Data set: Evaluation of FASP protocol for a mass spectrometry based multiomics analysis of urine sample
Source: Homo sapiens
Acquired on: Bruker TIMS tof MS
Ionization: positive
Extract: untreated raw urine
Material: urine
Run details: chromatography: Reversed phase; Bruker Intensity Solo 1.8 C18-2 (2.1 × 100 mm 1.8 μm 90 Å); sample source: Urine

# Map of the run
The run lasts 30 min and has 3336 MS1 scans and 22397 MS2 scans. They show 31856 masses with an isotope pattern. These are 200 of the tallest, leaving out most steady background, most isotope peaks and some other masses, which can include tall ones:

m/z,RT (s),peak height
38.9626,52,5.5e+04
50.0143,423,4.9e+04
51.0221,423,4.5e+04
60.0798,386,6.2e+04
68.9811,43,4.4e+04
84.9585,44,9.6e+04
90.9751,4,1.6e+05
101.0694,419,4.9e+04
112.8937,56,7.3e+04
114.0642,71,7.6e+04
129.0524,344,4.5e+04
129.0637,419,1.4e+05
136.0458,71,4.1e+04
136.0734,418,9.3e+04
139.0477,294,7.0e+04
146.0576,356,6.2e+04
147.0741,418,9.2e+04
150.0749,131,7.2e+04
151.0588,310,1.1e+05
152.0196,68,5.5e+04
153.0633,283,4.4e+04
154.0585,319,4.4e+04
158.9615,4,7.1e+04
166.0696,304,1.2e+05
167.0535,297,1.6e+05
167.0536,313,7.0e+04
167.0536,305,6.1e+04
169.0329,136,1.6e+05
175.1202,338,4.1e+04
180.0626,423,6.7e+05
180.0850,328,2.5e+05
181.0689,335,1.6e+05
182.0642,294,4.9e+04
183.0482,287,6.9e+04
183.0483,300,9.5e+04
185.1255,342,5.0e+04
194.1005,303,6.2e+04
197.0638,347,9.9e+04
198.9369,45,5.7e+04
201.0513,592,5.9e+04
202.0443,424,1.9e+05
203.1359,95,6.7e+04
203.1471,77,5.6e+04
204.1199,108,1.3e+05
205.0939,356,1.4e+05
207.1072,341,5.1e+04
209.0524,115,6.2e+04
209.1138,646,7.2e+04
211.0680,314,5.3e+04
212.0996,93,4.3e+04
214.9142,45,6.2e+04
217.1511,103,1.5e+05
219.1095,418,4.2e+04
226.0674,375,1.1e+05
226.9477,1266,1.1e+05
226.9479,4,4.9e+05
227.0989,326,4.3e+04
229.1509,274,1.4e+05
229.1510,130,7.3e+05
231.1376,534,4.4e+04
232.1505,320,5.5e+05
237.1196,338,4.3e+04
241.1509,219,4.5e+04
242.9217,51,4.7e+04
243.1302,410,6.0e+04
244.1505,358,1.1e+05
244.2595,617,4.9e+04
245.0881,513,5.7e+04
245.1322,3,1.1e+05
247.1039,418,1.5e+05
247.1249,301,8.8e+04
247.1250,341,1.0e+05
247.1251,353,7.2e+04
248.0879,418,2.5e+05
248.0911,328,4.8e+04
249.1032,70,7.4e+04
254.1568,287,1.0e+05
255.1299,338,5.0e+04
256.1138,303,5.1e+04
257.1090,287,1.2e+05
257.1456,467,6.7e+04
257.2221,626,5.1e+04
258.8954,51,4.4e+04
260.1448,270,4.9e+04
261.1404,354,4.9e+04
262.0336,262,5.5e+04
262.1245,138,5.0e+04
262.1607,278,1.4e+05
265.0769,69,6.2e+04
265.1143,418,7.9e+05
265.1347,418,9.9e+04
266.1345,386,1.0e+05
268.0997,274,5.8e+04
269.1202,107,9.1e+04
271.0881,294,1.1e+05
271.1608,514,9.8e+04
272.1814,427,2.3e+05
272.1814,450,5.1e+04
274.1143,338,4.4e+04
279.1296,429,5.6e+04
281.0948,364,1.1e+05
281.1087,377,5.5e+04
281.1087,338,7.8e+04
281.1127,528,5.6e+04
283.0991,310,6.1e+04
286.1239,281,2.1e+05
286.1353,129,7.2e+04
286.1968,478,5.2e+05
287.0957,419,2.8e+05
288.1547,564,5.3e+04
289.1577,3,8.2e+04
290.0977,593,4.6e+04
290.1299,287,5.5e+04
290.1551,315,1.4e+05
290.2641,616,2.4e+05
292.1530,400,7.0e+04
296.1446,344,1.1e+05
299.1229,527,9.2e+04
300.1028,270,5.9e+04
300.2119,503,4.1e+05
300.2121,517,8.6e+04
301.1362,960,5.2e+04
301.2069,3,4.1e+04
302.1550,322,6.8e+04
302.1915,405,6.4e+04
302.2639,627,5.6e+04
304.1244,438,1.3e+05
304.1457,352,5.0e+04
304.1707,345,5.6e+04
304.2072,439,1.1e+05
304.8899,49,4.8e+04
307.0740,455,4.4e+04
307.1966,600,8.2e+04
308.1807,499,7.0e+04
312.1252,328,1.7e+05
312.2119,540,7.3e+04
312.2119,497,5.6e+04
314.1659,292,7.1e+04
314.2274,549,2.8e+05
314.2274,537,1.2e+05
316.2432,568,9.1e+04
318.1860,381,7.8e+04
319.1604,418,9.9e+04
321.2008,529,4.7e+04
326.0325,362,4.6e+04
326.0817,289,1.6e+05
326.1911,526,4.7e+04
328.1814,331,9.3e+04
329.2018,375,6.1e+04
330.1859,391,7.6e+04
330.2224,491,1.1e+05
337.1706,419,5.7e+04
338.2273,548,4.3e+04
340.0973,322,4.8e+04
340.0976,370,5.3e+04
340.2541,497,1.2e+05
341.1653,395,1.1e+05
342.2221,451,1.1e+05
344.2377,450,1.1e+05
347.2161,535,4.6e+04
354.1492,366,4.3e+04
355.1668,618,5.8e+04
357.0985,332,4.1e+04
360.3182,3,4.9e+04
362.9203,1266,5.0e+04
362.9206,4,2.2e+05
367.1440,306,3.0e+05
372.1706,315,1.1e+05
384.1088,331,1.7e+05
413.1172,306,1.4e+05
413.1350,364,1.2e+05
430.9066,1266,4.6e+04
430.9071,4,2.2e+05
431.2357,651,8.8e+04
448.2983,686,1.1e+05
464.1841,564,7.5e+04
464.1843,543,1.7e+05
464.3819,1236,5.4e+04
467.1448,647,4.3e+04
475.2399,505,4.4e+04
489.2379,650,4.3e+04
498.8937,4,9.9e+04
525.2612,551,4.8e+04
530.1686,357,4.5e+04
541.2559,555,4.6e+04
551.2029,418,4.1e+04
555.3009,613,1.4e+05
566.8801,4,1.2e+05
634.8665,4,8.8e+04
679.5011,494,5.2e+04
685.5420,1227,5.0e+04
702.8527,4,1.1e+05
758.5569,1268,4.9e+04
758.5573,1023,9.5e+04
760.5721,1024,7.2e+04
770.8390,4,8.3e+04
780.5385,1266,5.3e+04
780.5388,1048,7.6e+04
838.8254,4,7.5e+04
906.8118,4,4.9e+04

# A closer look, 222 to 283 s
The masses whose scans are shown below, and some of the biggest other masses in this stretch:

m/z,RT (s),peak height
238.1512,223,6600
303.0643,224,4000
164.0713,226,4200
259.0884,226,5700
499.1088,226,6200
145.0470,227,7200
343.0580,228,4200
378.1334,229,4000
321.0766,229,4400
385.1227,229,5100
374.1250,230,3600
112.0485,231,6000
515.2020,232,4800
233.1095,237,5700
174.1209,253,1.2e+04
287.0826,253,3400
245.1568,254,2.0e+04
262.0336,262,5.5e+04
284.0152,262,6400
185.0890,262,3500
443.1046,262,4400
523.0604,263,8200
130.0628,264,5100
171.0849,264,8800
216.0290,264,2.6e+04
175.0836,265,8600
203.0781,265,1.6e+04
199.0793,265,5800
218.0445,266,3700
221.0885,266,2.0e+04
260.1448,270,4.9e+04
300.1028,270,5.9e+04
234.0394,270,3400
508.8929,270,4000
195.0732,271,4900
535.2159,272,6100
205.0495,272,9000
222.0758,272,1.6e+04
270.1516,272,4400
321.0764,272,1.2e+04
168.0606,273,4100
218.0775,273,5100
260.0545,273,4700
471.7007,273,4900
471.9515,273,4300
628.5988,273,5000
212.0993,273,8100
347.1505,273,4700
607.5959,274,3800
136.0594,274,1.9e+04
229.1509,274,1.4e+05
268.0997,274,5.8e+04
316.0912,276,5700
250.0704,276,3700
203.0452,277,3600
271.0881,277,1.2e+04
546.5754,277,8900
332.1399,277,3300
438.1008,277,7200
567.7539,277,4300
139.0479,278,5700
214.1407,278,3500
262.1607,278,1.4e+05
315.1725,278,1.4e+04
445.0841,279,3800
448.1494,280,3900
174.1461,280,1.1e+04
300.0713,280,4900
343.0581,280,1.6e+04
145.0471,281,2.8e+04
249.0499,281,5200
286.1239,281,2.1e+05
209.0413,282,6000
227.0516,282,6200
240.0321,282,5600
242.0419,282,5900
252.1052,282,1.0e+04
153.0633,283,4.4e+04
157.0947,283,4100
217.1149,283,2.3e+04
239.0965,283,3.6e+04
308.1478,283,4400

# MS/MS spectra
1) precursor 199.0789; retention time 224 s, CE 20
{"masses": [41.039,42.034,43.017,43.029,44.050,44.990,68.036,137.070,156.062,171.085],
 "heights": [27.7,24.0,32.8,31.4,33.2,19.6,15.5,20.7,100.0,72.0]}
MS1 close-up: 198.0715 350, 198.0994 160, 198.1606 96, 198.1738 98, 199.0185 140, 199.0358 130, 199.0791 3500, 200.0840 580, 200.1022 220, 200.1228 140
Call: Likely formula C7H10N4O3 ([M+H]+, ion C7H11N4O3+). A better scan would help confirm this. Estimated probability 0.90.
Chance of each structure for C7H10N4O3 [M+H]+:
- N-(2-amino-4,6-dimethoxypyrimidin-5-yl)formamide, COc1nc(N)nc(OC)c1NC=O: 9%
- 6-Amino-5-(N-methylformylamino)-1-methyluracil, CN(C=O)c1c(N)n(C)c(=O)[nH]c1=O: 3%
- none of these: 88%
Fragment ions:
- 41.039 C3H5+ (C4H6N4O3 lost)
- 42.034 C2H4N+ (C5H7N3O3 lost)
- 43.017 C2H3O+ (C5H8N4O2 lost)
- 44.050 C2H6N+ (C5H5N3O3 lost)
- 171.085 C6H11N4O2+ (CO lost)

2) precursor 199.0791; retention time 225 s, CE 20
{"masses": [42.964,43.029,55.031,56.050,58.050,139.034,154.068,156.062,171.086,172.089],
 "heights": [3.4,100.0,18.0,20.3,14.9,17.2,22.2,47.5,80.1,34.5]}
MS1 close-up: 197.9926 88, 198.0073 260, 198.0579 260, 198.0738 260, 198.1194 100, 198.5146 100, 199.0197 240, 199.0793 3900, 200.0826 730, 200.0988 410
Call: Likely formula C7H10N4O3 ([M+H]+, ion C7H11N4O3+). A better scan would help confirm this. Estimated probability 0.90.
Chance of each structure for C7H10N4O3 [M+H]+:
- N-(2-amino-4,6-dimethoxypyrimidin-5-yl)formamide, COc1nc(N)nc(OC)c1NC=O: 9%
- 6-Amino-5-(N-methylformylamino)-1-methyluracil, CN(C=O)c1c(N)n(C)c(=O)[nH]c1=O: 3%
- none of these: 88%
Fragment ions:
- 55.031 C2H3N2+ (C5H8N2O3 lost)
- 56.050 C3H6N+ (C4H5N3O3 lost)
- 171.086 C6H11N4O2+ (CO lost)

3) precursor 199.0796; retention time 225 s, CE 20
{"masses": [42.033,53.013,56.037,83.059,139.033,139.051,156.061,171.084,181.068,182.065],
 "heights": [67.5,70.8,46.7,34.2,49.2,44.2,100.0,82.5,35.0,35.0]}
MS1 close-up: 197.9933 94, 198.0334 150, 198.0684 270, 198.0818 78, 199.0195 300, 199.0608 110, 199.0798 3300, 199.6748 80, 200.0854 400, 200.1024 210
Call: Ion formula C7H11N4O3+; adduct and structure open. A better scan would help confirm this.

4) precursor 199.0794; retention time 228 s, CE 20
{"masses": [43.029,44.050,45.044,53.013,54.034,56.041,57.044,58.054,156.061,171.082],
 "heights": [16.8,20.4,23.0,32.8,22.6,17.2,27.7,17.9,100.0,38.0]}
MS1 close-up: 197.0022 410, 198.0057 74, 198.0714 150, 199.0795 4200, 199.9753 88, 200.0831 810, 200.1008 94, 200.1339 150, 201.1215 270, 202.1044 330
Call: Ion formula C7H11N4O3+; adduct and structure open. A better scan would help confirm this.

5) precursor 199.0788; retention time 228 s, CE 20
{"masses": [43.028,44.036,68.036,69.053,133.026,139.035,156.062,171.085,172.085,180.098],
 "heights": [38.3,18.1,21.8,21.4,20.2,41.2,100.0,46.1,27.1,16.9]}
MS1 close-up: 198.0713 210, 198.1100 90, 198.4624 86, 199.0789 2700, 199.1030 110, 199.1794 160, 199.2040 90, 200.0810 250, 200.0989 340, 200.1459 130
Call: Likely formula C7H10N4O3 ([M+H]+, ion C7H11N4O3+). A better scan would help confirm this. Estimated probability 0.90.
Chance of each structure for C7H10N4O3 [M+H]+:
- N-(2-amino-4,6-dimethoxypyrimidin-5-yl)formamide, COc1nc(N)nc(OC)c1NC=O: 9%
- 6-Amino-5-(N-methylformylamino)-1-methyluracil, CN(C=O)c1c(N)n(C)c(=O)[nH]c1=O: 3%
- none of these: 88%

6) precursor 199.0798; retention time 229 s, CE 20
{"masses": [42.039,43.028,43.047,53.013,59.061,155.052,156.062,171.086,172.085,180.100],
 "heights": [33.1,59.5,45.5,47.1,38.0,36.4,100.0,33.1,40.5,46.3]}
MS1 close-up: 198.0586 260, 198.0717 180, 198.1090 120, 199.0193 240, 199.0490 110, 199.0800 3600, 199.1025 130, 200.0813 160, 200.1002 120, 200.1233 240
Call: Likely formula C7H10N4O3 ([M+H]+, ion C7H11N4O3+). A better scan would help confirm this. Estimated probability 0.90.
Chance of each structure for C7H10N4O3 [M+H]+:
- N-(2-amino-4,6-dimethoxypyrimidin-5-yl)formamide, COc1nc(N)nc(OC)c1NC=O: 9%
- 6-Amino-5-(N-methylformylamino)-1-methyluracil, CN(C=O)c1c(N)n(C)c(=O)[nH]c1=O: 3%
- none of these: 88%
Fragment ions:
- 53.013 C2HN2+ (C5H10N2O3 lost)
- 59.061 C2H7N2+ (C5H4N2O3 lost)
- 171.086 C6H11N4O2+ (CO lost)

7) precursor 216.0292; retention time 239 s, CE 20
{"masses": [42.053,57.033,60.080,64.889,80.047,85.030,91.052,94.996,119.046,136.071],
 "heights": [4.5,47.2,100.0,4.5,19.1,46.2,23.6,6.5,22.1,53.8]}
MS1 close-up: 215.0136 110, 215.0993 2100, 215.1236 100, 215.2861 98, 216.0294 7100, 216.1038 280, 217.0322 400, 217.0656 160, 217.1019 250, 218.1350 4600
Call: Fragments with one fitting formula: 85.030 C4H5O2+, 57.033 C3H5O+. Commonly read as 85.030 (the acylcarnitine marker), though other structures fit. Ranked ion formulas (unconfirmed): C6H11NNaO4S+ 0.10. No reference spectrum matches.

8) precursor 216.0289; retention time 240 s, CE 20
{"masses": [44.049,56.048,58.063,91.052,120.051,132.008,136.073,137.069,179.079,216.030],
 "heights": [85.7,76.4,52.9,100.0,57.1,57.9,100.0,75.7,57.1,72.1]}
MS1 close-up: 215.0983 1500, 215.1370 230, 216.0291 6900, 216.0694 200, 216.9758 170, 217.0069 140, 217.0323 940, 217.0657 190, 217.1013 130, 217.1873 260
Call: Losses from the precursor: SO3 to 136.073. Fragments with one fitting formula: 58.063 C3H8N+, 56.048 C3H6N+, 44.049 C2H6N+. Formula: undetermined. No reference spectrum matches.

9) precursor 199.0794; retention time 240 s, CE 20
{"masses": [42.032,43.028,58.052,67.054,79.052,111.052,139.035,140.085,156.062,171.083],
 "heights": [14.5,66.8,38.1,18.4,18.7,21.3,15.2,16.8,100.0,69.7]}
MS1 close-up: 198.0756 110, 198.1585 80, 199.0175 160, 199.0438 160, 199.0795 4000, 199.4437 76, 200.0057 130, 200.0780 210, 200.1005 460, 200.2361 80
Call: Likely formula C7H10N4O3 ([M+H]+, ion C7H11N4O3+). Estimated probability 0.92.
Chance of each structure for C7H10N4O3 [M+H]+:
- N-(2-amino-4,6-dimethoxypyrimidin-5-yl)formamide, COc1nc(N)nc(OC)c1NC=O: 10%
- 6-Amino-5-(N-methylformylamino)-1-methyluracil, CN(C=O)c1c(N)n(C)c(=O)[nH]c1=O: 3%
- none of these: 87%
Fragment ions:
- 42.032 C2H4N+ (C5H7N3O3 lost)
- 67.054 C5H7+ (C2H4N4O3 lost)

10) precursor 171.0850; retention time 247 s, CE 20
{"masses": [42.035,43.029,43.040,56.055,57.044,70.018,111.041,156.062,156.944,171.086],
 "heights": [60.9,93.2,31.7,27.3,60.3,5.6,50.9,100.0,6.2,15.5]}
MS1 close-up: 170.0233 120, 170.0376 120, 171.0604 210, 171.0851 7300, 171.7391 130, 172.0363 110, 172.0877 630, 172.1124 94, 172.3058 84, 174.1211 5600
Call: This mass peaks at the same time as that of scan 1, which has this ion among its fragments, so it may be a piece formed before the scan. From this scan alone: Ion formula C6H11N4O2+; adduct and structure open. Estimated probability 0.99. Class: Diazines.
Fragment ions:
- 42.035 C2H4N+ (C4H7N3O2 lost)
- 57.044 C2H5N2+ (C4H6N2O2 lost)
- 171.086 C6H11N4O2+ (precursor)

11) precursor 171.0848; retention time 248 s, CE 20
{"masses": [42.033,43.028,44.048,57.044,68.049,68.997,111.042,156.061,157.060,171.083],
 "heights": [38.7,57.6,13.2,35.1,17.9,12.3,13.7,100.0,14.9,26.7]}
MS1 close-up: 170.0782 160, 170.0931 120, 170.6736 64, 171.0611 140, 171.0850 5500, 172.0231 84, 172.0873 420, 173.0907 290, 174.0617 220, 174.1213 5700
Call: This mass peaks at the same time as that of scan 1, whose fragments include this mass, so it may be a piece broken off in the ion source. Going by this scan only: Ion formula C6H11N4O2+; adduct and structure open. Estimated probability 0.97. Class: Diazines. A better scan would help confirm this.
Fragment ions:
- 42.033 C2H4N+ (C4H7N3O2 lost)
- 44.048 C2H6N+ (C4H5N3O2 lost)
- 57.044 C2H5N2+ (C4H6N2O2 lost)
- 68.049 C4H6N+ (C2H5N3O2 lost)
- 68.997 C3HO2+ (C3H10N4 lost)

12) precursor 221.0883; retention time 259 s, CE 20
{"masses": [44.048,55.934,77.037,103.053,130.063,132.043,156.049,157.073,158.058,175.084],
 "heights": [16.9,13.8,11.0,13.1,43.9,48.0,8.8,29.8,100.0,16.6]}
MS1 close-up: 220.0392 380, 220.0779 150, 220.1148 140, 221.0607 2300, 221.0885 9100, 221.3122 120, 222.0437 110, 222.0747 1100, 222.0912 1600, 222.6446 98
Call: Likely formula C11H12N2O3 ([M+H]+, ion C11H13N2O3+). Estimated probability 0.95. Class: Indoles and derivatives.
Chance of each structure for C11H12N2O3 [M+H]+:
- Oxindolylalanine, NC(CC1C(=O)Nc2ccccc21)C(=O)O: 39%
- 2-amino-3-(3-hydroxyindol-3-yl)propanoic acid, NC(CC1(O)C=Nc2ccccc21)C(=O)O: 5%
- 2-(3-amino-2-oxo-3,4-dihydro-1H-quinolin-4-yl)acetic acid, NC1C(=O)Nc2ccccc2C1CC(=O)O: 4%
- NC1CC2(O)C(O)c3ccccc3N2C1=O (in silico): 3%
- none of these: 49%
Fragment ions:
- 44.048 C2H6N+ (C9H7NO3 lost)
- 77.037 C6H5+ (C5H8N2O3 lost)
- 103.053 C8H7+ (C3H6N2O3 lost)
- 130.063 C9H8N+ (C2H5NO3 lost)
- 132.043 C8H6NO+ (C3H7NO2 lost)
- 158.058 C10H8NO+ (CH5NO2 lost)
- 175.084 C10H11N2O+ (CH2O2 lost)

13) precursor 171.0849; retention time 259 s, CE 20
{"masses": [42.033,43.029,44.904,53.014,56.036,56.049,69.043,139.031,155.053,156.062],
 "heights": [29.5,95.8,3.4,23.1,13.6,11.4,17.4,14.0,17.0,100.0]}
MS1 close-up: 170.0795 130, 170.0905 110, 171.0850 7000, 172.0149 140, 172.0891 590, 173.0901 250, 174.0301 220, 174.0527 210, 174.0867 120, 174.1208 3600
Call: This mass peaks at the same time as that of scan 1, whose fragments include this mass, so it may be a piece broken off in the ion source. From this scan alone: Ion formula C6H11N4O2+; adduct and structure open. Estimated probability 0.99. Class: Diazines.
Fragment ions:
- 42.033 C2H4N+ (C4H7N3O2 lost)
- 53.014 C2HN2+ (C4H10N2O2 lost)
- 56.049 C3H6N+ (C3H5N3O2 lost)
- 69.043 C3H5N2+ (C3H6N2O2 lost)

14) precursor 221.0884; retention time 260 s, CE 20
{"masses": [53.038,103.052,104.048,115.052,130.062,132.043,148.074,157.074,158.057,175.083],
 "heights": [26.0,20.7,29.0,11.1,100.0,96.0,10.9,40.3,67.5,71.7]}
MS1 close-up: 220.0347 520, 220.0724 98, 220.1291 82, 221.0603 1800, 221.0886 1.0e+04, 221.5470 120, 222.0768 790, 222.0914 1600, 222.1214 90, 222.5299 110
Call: Likely formula C11H12N2O3 ([M+H]+, ion C11H13N2O3+). Estimated probability 0.96. Class: Indoles and derivatives.
Chance of each structure for C11H12N2O3 [M+H]+:
- Oxindolylalanine, NC(CC1C(=O)Nc2ccccc21)C(=O)O: 39%
- 2-amino-3-(3-hydroxyindol-3-yl)propanoic acid, NC(CC1(O)C=Nc2ccccc21)C(=O)O: 5%
- 2-(3-amino-2-oxo-3,4-dihydro-1H-quinolin-4-yl)acetic acid, NC1C(=O)Nc2ccccc2C1CC(=O)O: 4%
- NC1CC2(O)C(O)c3ccccc3N2C1=O (in silico): 3%
- none of these: 49%
Fragment ions:
- 53.038 C4H5+ (C7H8N2O3 lost)
- 104.048 C7H6N+ (C4H7NO3 lost)
- 115.052 C9H7+ (C2H6N2O3 lost)
- 132.043 C8H6NO+ (C3H7NO2 lost)
- 148.074 C9H10NO+ (C2H3NO2 lost)
- 157.074 C10H9N2+ (CH2O2 + H2O lost)

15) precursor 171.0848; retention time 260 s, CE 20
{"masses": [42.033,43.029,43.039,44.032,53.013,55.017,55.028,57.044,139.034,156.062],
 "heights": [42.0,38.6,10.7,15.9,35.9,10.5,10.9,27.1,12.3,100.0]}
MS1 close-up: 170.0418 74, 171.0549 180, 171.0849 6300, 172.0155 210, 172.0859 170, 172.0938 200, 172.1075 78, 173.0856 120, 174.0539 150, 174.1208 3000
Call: This mass peaks at the same time as that of scan 1, which has this ion among its fragments, so it may be a piece broken off in the ion source. Without that clue: Ion formula C6H11N4O2+; adduct and structure open. Estimated probability 1.00. Class: Diazines.
Fragment ions:
- 42.033 C2H4N+ (C4H7N3O2 lost)
- 53.013 C2HN2+ (C4H10N2O2 lost)
- 55.028 C2H3N2+ (C4H8N2O2 lost)
- 57.044 C2H5N2+ (C4H6N2O2 lost)

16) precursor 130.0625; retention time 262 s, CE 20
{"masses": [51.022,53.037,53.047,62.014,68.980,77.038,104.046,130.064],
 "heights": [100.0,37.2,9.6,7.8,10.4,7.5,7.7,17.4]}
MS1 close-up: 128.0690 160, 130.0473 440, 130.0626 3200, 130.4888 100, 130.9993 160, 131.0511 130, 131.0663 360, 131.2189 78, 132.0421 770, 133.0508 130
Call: Ion formula C9H8N+; adduct and structure open. Estimated probability 1.00.
Fragment ions:
- 51.022 C4H3+ (C5H5N lost)
- 53.037 C4H5+ (C5H3N lost)
- 77.038 C6H5+ (C3H3N lost)
- 130.064 C9H8N+ (precursor)

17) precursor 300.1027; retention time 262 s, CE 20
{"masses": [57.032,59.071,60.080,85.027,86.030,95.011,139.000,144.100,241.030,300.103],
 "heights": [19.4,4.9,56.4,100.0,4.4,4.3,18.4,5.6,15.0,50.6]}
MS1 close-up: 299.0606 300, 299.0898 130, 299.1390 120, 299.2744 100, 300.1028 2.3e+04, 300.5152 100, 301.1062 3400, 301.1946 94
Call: Likely formula C13H17NO7 ([M+H]+, ion C13H18NO7+). Estimated probability 0.91. Class: Furans.
Chance of each structure for C13H17NO7 [M+H]+:
- C[N+](C)(C)CC(CC(=O)[O-])OC(=O)c1ccc(C(=O)O)o1 (in silico): 20%
- none of these: 80%
Fragment ions:
- 57.032 C3H5O+
- 60.080 C3H10N+
- 85.027 C4H5O2+
- 95.011 C5H3O2+
- 144.100 C7H14NO2+ (C6H4O5 lost)
- 300.103 C13H18NO7+ (precursor)

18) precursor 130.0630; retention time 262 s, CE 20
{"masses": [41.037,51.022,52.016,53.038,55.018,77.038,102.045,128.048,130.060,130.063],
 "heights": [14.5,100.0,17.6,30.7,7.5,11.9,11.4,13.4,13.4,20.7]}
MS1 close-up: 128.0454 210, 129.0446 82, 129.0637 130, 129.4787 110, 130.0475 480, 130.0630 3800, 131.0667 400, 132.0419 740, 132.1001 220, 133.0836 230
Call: Ion formula C9H8N+; adduct and structure open. Estimated probability 0.99.
Chance of each structure:
- Quinoline, c1ccc2ncccc2c1 as [M+H]+: 20%
- Quinolizinium, c1cc[n+]2ccccc2c1 as [M]+: 8%
- pentacyclo[5.1.0.02,4.03,5.06,8]octane-3-carbonitrile, N#CC12C3C4C5C4C5C1C32 as [M+H]+: 6%
- benzocaine, CCOC(=O)c1ccc(N)cc1 as [M+H-2H2O]+: 4%
- 2-(3-tetracyclo[3.2.0.02,7.04,6]heptanylidene)acetonitrile, N#CC=C1C2C3C2C2C1C32 as [M+H]+: 3%
- none of these: 59%
Fragment ions:
- 41.037 C3H5+ (C6H3N lost)
- 51.022 C4H3+ (C5H5N lost)
- 52.016 C3H2N+ (C6H6 lost)
- 53.038 C4H5+ (C5H3N lost)
- 77.038 C6H5+ (C3H3N lost)
- 130.063 C9H8N+ (precursor)

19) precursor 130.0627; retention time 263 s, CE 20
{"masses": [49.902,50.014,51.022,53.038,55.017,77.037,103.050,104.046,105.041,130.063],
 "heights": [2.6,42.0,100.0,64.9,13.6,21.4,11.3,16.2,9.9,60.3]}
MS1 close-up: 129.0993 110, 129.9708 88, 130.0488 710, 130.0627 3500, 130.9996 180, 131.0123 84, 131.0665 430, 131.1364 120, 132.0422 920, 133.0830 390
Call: Ion formula C9H8N+; adduct and structure open. Estimated probability 1.00.
Fragment ions:
- 51.022 C4H3+ (C5H5N lost)
- 53.038 C4H5+ (C5H3N lost)
- 77.037 C6H5+ (C3H3N lost)
- 130.063 C9H8N+ (precursor)

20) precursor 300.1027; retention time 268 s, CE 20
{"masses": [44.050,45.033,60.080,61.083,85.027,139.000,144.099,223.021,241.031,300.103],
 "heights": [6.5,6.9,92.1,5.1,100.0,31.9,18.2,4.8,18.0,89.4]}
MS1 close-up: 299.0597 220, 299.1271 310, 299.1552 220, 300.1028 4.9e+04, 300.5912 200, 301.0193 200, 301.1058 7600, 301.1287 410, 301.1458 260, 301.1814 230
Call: Likely formula C13H17NO7 ([M+H]+, ion C13H18NO7+). Estimated probability 0.95.
Fragment ions:
- 44.050 C2H6N+
- 45.033 C2H5O+
- 60.080 C3H10N+
- 85.027 C4H5O2+
- 223.021 C10H7O6+
- 241.031 C10H9O7+ (C3H9N lost)
- 300.103 C13H18NO7+ (precursor)

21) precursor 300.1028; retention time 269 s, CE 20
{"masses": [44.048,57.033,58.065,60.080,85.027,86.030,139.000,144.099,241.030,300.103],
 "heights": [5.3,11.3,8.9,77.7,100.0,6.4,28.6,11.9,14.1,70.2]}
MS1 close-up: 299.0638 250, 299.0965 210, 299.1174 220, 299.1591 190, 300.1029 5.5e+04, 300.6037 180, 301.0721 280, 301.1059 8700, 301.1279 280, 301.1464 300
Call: Likely formula C13H17NO7 ([M+H]+, ion C13H18NO7+). Estimated probability 0.90.
Chance of each structure for C13H17NO7 [M+H]+:
- C[N+](C)(C)CC(CC(=O)[O-])OC(=O)c1ccc(C(=O)O)o1 (in silico): 18%
- none of these: 82%
Fragment ions:
- 44.048 C2H6N+
- 57.033 C3H5O+
- 58.065 C3H8N+
- 60.080 C3H10N+
- 85.027 C4H5O2+
- 241.030 C10H9O7+ (C3H9N lost)
- 300.103 C13H18NO7+ (precursor)

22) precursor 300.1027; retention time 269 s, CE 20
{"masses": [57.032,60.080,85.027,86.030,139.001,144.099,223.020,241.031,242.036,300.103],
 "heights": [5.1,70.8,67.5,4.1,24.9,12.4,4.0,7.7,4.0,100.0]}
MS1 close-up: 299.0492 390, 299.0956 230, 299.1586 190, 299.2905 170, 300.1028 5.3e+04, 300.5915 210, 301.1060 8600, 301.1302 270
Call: Likely formula C13H17NO7 ([M+H]+, ion C13H18NO7+). Estimated probability 0.95.
Fragment ions:
- 57.032 C3H5O+
- 60.080 C3H10N+
- 85.027 C4H5O2+
- 223.020 C10H7O6+
- 241.031 C10H9O7+ (C3H9N lost)
- 300.103 C13H18NO7+ (precursor)

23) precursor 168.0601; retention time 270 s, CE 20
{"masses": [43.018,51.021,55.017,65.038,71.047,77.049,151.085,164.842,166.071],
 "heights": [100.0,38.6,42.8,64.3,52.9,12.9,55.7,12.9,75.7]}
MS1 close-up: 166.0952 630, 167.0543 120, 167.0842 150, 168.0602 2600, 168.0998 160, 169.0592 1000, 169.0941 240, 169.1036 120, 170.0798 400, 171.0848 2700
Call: Formula: undetermined. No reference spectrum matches.

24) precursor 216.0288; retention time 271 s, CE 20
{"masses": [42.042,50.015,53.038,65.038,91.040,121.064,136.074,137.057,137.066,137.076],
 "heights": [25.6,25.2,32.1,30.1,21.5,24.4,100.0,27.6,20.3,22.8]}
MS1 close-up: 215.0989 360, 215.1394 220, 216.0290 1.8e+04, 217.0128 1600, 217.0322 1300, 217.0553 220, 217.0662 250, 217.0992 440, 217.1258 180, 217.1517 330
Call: Tentative composition C11H6NO4+. Possibly formed in the source. Some main peaks are unassigned, so the spectrum may be mixed.

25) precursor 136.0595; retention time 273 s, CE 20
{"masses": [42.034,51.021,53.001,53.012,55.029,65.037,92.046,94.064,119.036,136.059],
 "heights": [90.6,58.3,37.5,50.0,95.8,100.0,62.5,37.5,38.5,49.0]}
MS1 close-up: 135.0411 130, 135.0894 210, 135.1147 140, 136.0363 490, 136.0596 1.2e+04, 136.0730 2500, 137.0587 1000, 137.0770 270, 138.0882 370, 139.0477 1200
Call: Tentative composition C5H6N5+. A better scan would help confirm this. Estimated probability 0.87.
Fragment ions:
- 42.034 C2H4N+ (C3H2N4 lost)
- 53.012 C2HN2+ (C3H5N3 lost)
- 55.029 C2H3N2+ (C3H3N3 lost)
- 119.036 C5H3N4+ (NH3 lost)
- 136.059 C5H6N5+ (precursor)

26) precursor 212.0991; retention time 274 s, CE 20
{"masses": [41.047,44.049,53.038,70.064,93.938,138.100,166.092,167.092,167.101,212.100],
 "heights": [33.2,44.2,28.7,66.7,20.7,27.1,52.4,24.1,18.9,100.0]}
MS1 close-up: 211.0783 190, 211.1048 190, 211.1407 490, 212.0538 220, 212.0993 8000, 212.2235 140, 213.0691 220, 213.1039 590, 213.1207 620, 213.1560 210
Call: Tentative composition C9H14N3O3+. A better scan would help confirm this. Estimated probability 0.89.
Fragment ions:
- 44.049 C2H6N+ (C7H8N2O3 lost)
- 53.038 C4H5+ (C5H9N3O3 lost)
- 70.064 C4H8N+ (C5H6N2O3 lost)
- 212.100 C9H14N3O3+ (precursor)

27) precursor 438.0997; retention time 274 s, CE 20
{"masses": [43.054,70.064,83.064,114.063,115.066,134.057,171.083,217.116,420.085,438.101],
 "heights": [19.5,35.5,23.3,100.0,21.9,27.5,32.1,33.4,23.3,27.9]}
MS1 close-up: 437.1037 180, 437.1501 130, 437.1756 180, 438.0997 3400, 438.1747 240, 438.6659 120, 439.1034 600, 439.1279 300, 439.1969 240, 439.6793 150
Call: Fragments with one fitting formula: 70.064 C4H8N+, 43.054 C3H7+. Commonly read as 70.064 (proline immonium), though other structures fit. Formula: undetermined. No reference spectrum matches.

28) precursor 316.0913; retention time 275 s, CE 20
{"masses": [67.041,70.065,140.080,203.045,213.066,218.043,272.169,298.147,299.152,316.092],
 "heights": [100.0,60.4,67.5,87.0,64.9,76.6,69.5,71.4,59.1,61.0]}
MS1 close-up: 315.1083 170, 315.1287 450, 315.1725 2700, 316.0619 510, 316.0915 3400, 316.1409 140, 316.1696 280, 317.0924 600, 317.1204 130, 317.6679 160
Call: Fragments with one fitting formula: 70.065 C4H8N+. Commonly read as 70.065 (proline immonium), though other structures fit. Ranked ion formulas (unconfirmed): C15H14N3O5+ 0.23. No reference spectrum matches.

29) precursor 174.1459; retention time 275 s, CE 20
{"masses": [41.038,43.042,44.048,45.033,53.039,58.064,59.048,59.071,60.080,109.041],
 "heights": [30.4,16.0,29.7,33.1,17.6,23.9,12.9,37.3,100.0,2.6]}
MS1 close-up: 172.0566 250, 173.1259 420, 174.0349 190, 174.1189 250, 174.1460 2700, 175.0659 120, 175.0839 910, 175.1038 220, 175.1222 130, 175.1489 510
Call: Ion formula C9H20NO2+; adduct and structure open. Estimated probability 1.00.
Fragment ions:
- 41.038 C3H5+ (C6H15NO2 lost)
- 44.048 C2H6N+ (C7H14O2 lost)
- 45.033 C2H5O+ (C7H15NO lost)
- 53.039 C4H5+
- 58.064 C3H8N+ (C6H12O2 lost)
- 59.048 C3H7O+ (C6H13NO lost)
- 60.080 C3H10N+ (C6H10O2 lost)

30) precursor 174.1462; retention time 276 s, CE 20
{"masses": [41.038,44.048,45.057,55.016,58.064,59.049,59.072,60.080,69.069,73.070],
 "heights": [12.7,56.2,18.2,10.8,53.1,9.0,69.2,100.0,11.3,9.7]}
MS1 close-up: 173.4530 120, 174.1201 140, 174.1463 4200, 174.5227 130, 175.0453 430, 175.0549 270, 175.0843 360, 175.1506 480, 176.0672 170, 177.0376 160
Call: Ion formula C9H20NO2+; adduct and structure open. Estimated probability 1.00.
Fragment ions:
- 41.038 C3H5+ (C6H15NO2 lost)
- 44.048 C2H6N+ (C7H14O2 lost)
- 55.016 C3H3O+
- 58.064 C3H8N+ (C6H12O2 lost)
- 59.049 C3H7O+ (C6H13NO lost)
- 60.080 C3H10N+ (C6H10O2 lost)
- 69.069 C5H9+ (C4H11NO2 lost)

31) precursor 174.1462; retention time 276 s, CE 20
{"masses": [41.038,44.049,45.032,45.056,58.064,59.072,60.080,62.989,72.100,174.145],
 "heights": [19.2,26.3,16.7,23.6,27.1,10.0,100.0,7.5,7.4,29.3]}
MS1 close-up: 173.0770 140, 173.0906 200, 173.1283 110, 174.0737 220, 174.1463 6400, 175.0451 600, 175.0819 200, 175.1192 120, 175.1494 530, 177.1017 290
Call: Ion formula C9H20NO2+; adduct and structure open. Estimated probability 1.00.
Fragment ions:
- 41.038 C3H5+ (C6H15NO2 lost)
- 44.049 C2H6N+ (C7H14O2 lost)
- 45.032 C2H5O+ (C7H15NO lost)
- 58.064 C3H8N+ (C6H12O2 lost)
- 60.080 C3H10N+ (C6H10O2 lost)

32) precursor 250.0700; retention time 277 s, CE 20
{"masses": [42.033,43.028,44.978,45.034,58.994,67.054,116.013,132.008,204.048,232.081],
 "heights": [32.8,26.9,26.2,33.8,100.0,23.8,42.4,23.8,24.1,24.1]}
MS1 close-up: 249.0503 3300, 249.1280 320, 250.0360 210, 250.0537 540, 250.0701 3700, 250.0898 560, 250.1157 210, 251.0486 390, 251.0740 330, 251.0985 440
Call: Fragments with one fitting formula: 45.034 C2H5O+, 42.033 C2H4N+. Formula: undetermined. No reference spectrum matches.

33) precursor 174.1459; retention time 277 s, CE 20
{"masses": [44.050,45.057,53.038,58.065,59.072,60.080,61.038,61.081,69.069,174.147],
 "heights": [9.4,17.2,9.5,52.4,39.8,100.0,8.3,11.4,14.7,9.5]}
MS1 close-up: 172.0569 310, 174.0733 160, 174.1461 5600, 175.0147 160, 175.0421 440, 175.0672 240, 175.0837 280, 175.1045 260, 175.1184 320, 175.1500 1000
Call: Ion formula C9H20NO2+; adduct and structure open. Estimated probability 1.00. Class: Carboxylic acids and derivatives.
Chance of each structure for C9H19NO2 [M+H]+:
- [(1S)-1-carboxy-3-methylbutyl]-trimethylazanium, CC(C)CC(C(=O)[O-])[N+](C)(C)C: 25%
- 1-carboxypentyl(trimethyl)azanium, CCCCC(C(=O)[O-])[N+](C)(C)C (in silico): 3%
- none of these: 72%
Fragment ions:
- 44.050 C2H6N+ (C7H14O2 lost)
- 53.038 C4H5+
- 58.065 C3H8N+ (C6H12O2 lost)
- 60.080 C3H10N+ (C6H10O2 lost)
- 69.069 C5H9+ (C4H11NO2 lost)
- 174.147 C9H20NO2+ (precursor)

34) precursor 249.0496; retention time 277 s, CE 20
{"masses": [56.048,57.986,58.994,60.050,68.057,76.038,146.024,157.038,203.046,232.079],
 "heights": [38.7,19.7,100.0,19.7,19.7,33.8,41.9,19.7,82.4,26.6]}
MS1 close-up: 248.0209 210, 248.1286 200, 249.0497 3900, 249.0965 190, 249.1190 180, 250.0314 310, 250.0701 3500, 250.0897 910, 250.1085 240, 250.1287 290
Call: Losses from the precursor: CH2O2 to 203.046. Fragments with one fitting formula: 76.038 C2H6NO2+, 56.048 C3H6N+. Ranked ion formulas (unconfirmed): C8H13N2O5S+ 0.12. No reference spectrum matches.

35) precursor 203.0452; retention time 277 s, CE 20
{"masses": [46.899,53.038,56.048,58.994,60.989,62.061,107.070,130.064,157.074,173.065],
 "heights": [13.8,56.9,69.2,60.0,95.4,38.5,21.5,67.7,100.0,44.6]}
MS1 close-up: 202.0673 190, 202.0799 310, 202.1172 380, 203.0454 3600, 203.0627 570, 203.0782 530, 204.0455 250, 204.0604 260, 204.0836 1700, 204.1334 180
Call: Fragments with one fitting formula: 62.061 C2H8NO+, 56.048 C3H6N+. Formula: undetermined. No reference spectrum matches.

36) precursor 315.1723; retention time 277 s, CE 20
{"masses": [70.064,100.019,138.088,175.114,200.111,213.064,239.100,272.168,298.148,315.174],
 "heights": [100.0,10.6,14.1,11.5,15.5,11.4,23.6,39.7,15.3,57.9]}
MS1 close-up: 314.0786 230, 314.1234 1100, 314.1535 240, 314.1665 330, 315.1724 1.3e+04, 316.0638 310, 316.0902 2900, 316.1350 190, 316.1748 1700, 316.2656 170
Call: Losses from the precursor: NH3 to 298.148, HNCO to 272.168. Ranked ion formulas (unconfirmed): C15H27N2O3S+ 0.57. If right, neutral C15H26N2O3S, [M+H]+. Assuming C15H27N2O3S+: fragments: 298.148 C15H24NO3S+, 272.168 C14H26NO2S+, 200.111 C10H18NOS+, 175.114 C9H19OS+, 70.064 C4H8N+. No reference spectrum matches.

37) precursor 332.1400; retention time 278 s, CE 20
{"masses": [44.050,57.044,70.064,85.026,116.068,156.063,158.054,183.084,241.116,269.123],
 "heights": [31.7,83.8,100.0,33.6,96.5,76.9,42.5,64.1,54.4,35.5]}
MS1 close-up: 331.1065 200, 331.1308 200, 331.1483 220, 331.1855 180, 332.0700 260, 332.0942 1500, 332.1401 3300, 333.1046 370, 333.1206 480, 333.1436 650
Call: Fragments with one fitting formula: 116.068 C5H10NO2+, 70.064 C4H8N+, 57.044 C2H5N2+, 44.050 C2H6N+. Commonly read as 70.064 (proline immonium), though other structures fit. Formula: undetermined. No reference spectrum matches.

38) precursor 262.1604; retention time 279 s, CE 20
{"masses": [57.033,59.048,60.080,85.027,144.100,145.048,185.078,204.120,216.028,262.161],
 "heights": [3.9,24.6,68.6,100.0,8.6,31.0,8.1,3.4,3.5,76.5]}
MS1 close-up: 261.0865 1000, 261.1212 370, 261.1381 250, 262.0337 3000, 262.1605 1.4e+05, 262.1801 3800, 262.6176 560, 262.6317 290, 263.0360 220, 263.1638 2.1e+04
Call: Likely formula C12H23NO5 ([M+H]+, ion C12H24NO5+). Estimated probability 0.72.
Fragment ions:
- 59.048 C3H7O+
- 60.080 C3H10N+
- 85.027 C4H5O2+ (C8H19NO3 lost)
- 144.100 C7H14NO2+ (C5H10O3 lost)
- 145.048 C6H9O4+ (C6H15NO lost)
- 185.078 C9H13O4+
- 262.161 C12H24NO5+ (precursor)

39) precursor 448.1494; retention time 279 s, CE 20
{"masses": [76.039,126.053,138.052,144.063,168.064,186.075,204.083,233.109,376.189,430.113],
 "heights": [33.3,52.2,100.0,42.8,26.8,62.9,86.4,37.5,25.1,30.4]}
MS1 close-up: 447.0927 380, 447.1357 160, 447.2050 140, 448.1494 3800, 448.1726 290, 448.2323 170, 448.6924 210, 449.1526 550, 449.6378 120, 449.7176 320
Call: Fragments with one fitting formula: 76.039 C2H6NO2+. Ranked ion formulas (unconfirmed): C21H26N3O6S+ 0.36. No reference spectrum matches.

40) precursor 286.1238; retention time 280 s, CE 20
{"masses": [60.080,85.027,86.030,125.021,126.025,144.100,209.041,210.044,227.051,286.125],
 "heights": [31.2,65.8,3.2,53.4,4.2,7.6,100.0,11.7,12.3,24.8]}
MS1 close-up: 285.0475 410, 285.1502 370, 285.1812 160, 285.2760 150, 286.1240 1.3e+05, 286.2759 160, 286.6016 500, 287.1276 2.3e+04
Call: [M+H]+ of C13H19NO6; best candidate, uncertain: 5-hydroxymethyl-2-furoylcarnitine, C[N+](C)(C)CC(CC(=O)[O-])OC(=O)c1ccc(CO)o1. Estimated probability 0.51.
Chance of each structure for C13H19NO6 [M+H]+:
- 5-hydroxymethyl-2-furoylcarnitine, C[N+](C)(C)CC(CC(=O)[O-])OC(=O)c1ccc(CO)o1: 51%
- C=C(C(=C)C(=O)OC(CC(=O)[O-])C[N+](C)(C)C)C(=O)O: 6%
- none of these: 43%
Fragment ions:
- 60.080 C3H10N+
- 85.027 C4H5O2+
- 125.021 C6H5O3+ (C7H15NO3 lost)
- 144.100 C7H14NO2+ (C6H6O4 lost)
- 209.041 C10H9O5+
- 286.125 C13H20NO6+ (precursor)

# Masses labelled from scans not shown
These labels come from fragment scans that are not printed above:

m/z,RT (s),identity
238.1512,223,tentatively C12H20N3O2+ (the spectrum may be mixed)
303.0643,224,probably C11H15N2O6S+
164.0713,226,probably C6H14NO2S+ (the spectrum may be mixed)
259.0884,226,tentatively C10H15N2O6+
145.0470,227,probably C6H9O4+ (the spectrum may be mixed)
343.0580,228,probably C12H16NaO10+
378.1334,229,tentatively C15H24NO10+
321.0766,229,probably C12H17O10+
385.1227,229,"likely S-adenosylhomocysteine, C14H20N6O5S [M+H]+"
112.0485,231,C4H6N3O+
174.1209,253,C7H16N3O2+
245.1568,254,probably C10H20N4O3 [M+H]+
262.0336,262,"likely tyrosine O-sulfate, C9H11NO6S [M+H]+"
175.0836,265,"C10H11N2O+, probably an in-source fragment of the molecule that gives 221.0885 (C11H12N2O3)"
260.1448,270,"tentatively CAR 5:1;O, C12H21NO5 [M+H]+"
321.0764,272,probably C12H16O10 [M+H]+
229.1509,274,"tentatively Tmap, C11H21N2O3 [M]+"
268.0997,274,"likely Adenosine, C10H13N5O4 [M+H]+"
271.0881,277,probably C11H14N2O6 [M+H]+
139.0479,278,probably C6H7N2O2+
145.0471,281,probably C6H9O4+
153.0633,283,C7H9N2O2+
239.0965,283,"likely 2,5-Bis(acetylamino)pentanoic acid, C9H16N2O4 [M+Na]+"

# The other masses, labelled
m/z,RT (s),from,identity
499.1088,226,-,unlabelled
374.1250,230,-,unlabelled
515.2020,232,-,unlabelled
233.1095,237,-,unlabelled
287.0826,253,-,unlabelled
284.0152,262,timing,probably [M+Na]+ of the molecule that gives 262.0336 (likely tyrosine O-sulfate)
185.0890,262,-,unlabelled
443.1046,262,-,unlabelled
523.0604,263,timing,probably [2M+H]+ of the molecule that gives 262.0336 (likely tyrosine O-sulfate)
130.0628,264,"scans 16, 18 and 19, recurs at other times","C9H8N+ (perhaps background, or a peak's tail)"
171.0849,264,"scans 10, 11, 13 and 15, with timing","C6H11N4O2+, probably an in-source fragment of the molecule that gives 199.0793 (C7H10N4O3)"
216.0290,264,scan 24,tentatively C11H6NO4+ (the spectrum may be mixed)
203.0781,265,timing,probably [M+H-H2O]+ of the molecule that gives 221.0885 (C11H12N2O3)
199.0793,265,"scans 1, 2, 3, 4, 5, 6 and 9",probably C7H10N4O3 [M+H]+
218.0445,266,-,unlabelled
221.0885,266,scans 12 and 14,probably C11H12N2O3 [M+H]+
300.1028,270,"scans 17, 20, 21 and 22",probably C13H17NO7 [M+H]+
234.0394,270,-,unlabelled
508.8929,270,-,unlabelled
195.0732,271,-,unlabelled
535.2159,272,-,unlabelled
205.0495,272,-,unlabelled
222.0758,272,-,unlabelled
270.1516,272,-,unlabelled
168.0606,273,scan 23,unlabelled
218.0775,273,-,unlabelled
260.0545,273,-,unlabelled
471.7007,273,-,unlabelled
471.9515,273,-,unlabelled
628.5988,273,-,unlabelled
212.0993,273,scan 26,tentatively C9H14N3O3+
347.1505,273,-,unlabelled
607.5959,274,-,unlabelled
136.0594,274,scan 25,tentatively C5H6N5+
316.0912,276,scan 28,unlabelled
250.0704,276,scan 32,unlabelled
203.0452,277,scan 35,unlabelled
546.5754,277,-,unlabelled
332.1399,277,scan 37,unlabelled
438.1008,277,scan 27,unlabelled
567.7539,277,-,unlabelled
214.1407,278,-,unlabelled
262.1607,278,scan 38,probably C12H23NO5 [M+H]+
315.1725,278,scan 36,unlabelled
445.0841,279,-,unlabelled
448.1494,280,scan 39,unlabelled
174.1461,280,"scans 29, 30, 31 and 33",C9H20NO2+
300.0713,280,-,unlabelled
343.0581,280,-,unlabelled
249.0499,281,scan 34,unlabelled
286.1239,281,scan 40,"tentatively 5-hydroxymethyl-2-furoylcarnitine, C13H19NO6 [M+H]+"
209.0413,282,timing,probably an in-source fragment of the molecule that gives 286.1239 (tentatively 5-hydroxymethyl-2-furoylcarnitine)
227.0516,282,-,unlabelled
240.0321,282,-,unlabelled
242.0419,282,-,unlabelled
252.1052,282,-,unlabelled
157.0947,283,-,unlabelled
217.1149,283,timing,"probably [M+H]+ of the molecule that gives 239.0965 (likely 2,5-Bis(acetylamino)pentanoic acid)"
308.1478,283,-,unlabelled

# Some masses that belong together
- At 262 s, 3 masses probably come from one molecule, likely tyrosine O-sulfate (C9H11NO6S): 262.0336 [M+H]+, 284.0152 [M+Na]+ and 523.0604 [2M+H]+.
- At 265 s, 2 masses probably come from one molecule, C7H10N4O3: 199.0793 [M+H]+ and 171.0849 fragment.
- At 266 s, 3 masses probably come from one molecule, C11H12N2O3: 221.0885 [M+H]+, 203.0781 [M+H-H2O]+ and 175.0836 fragment.
- At 281 s, 2 masses probably come from one molecule, tentatively 5-hydroxymethyl-2-furoylcarnitine (C13H19NO6): 286.1239 [M+H]+ and 209.0413 fragment.
- At 283 s, 2 masses probably come from one molecule, likely 2,5-Bis(acetylamino)pentanoic acid (C9H16N2O4): 239.0965 [M+Na]+ and 217.1149 [M+H]+.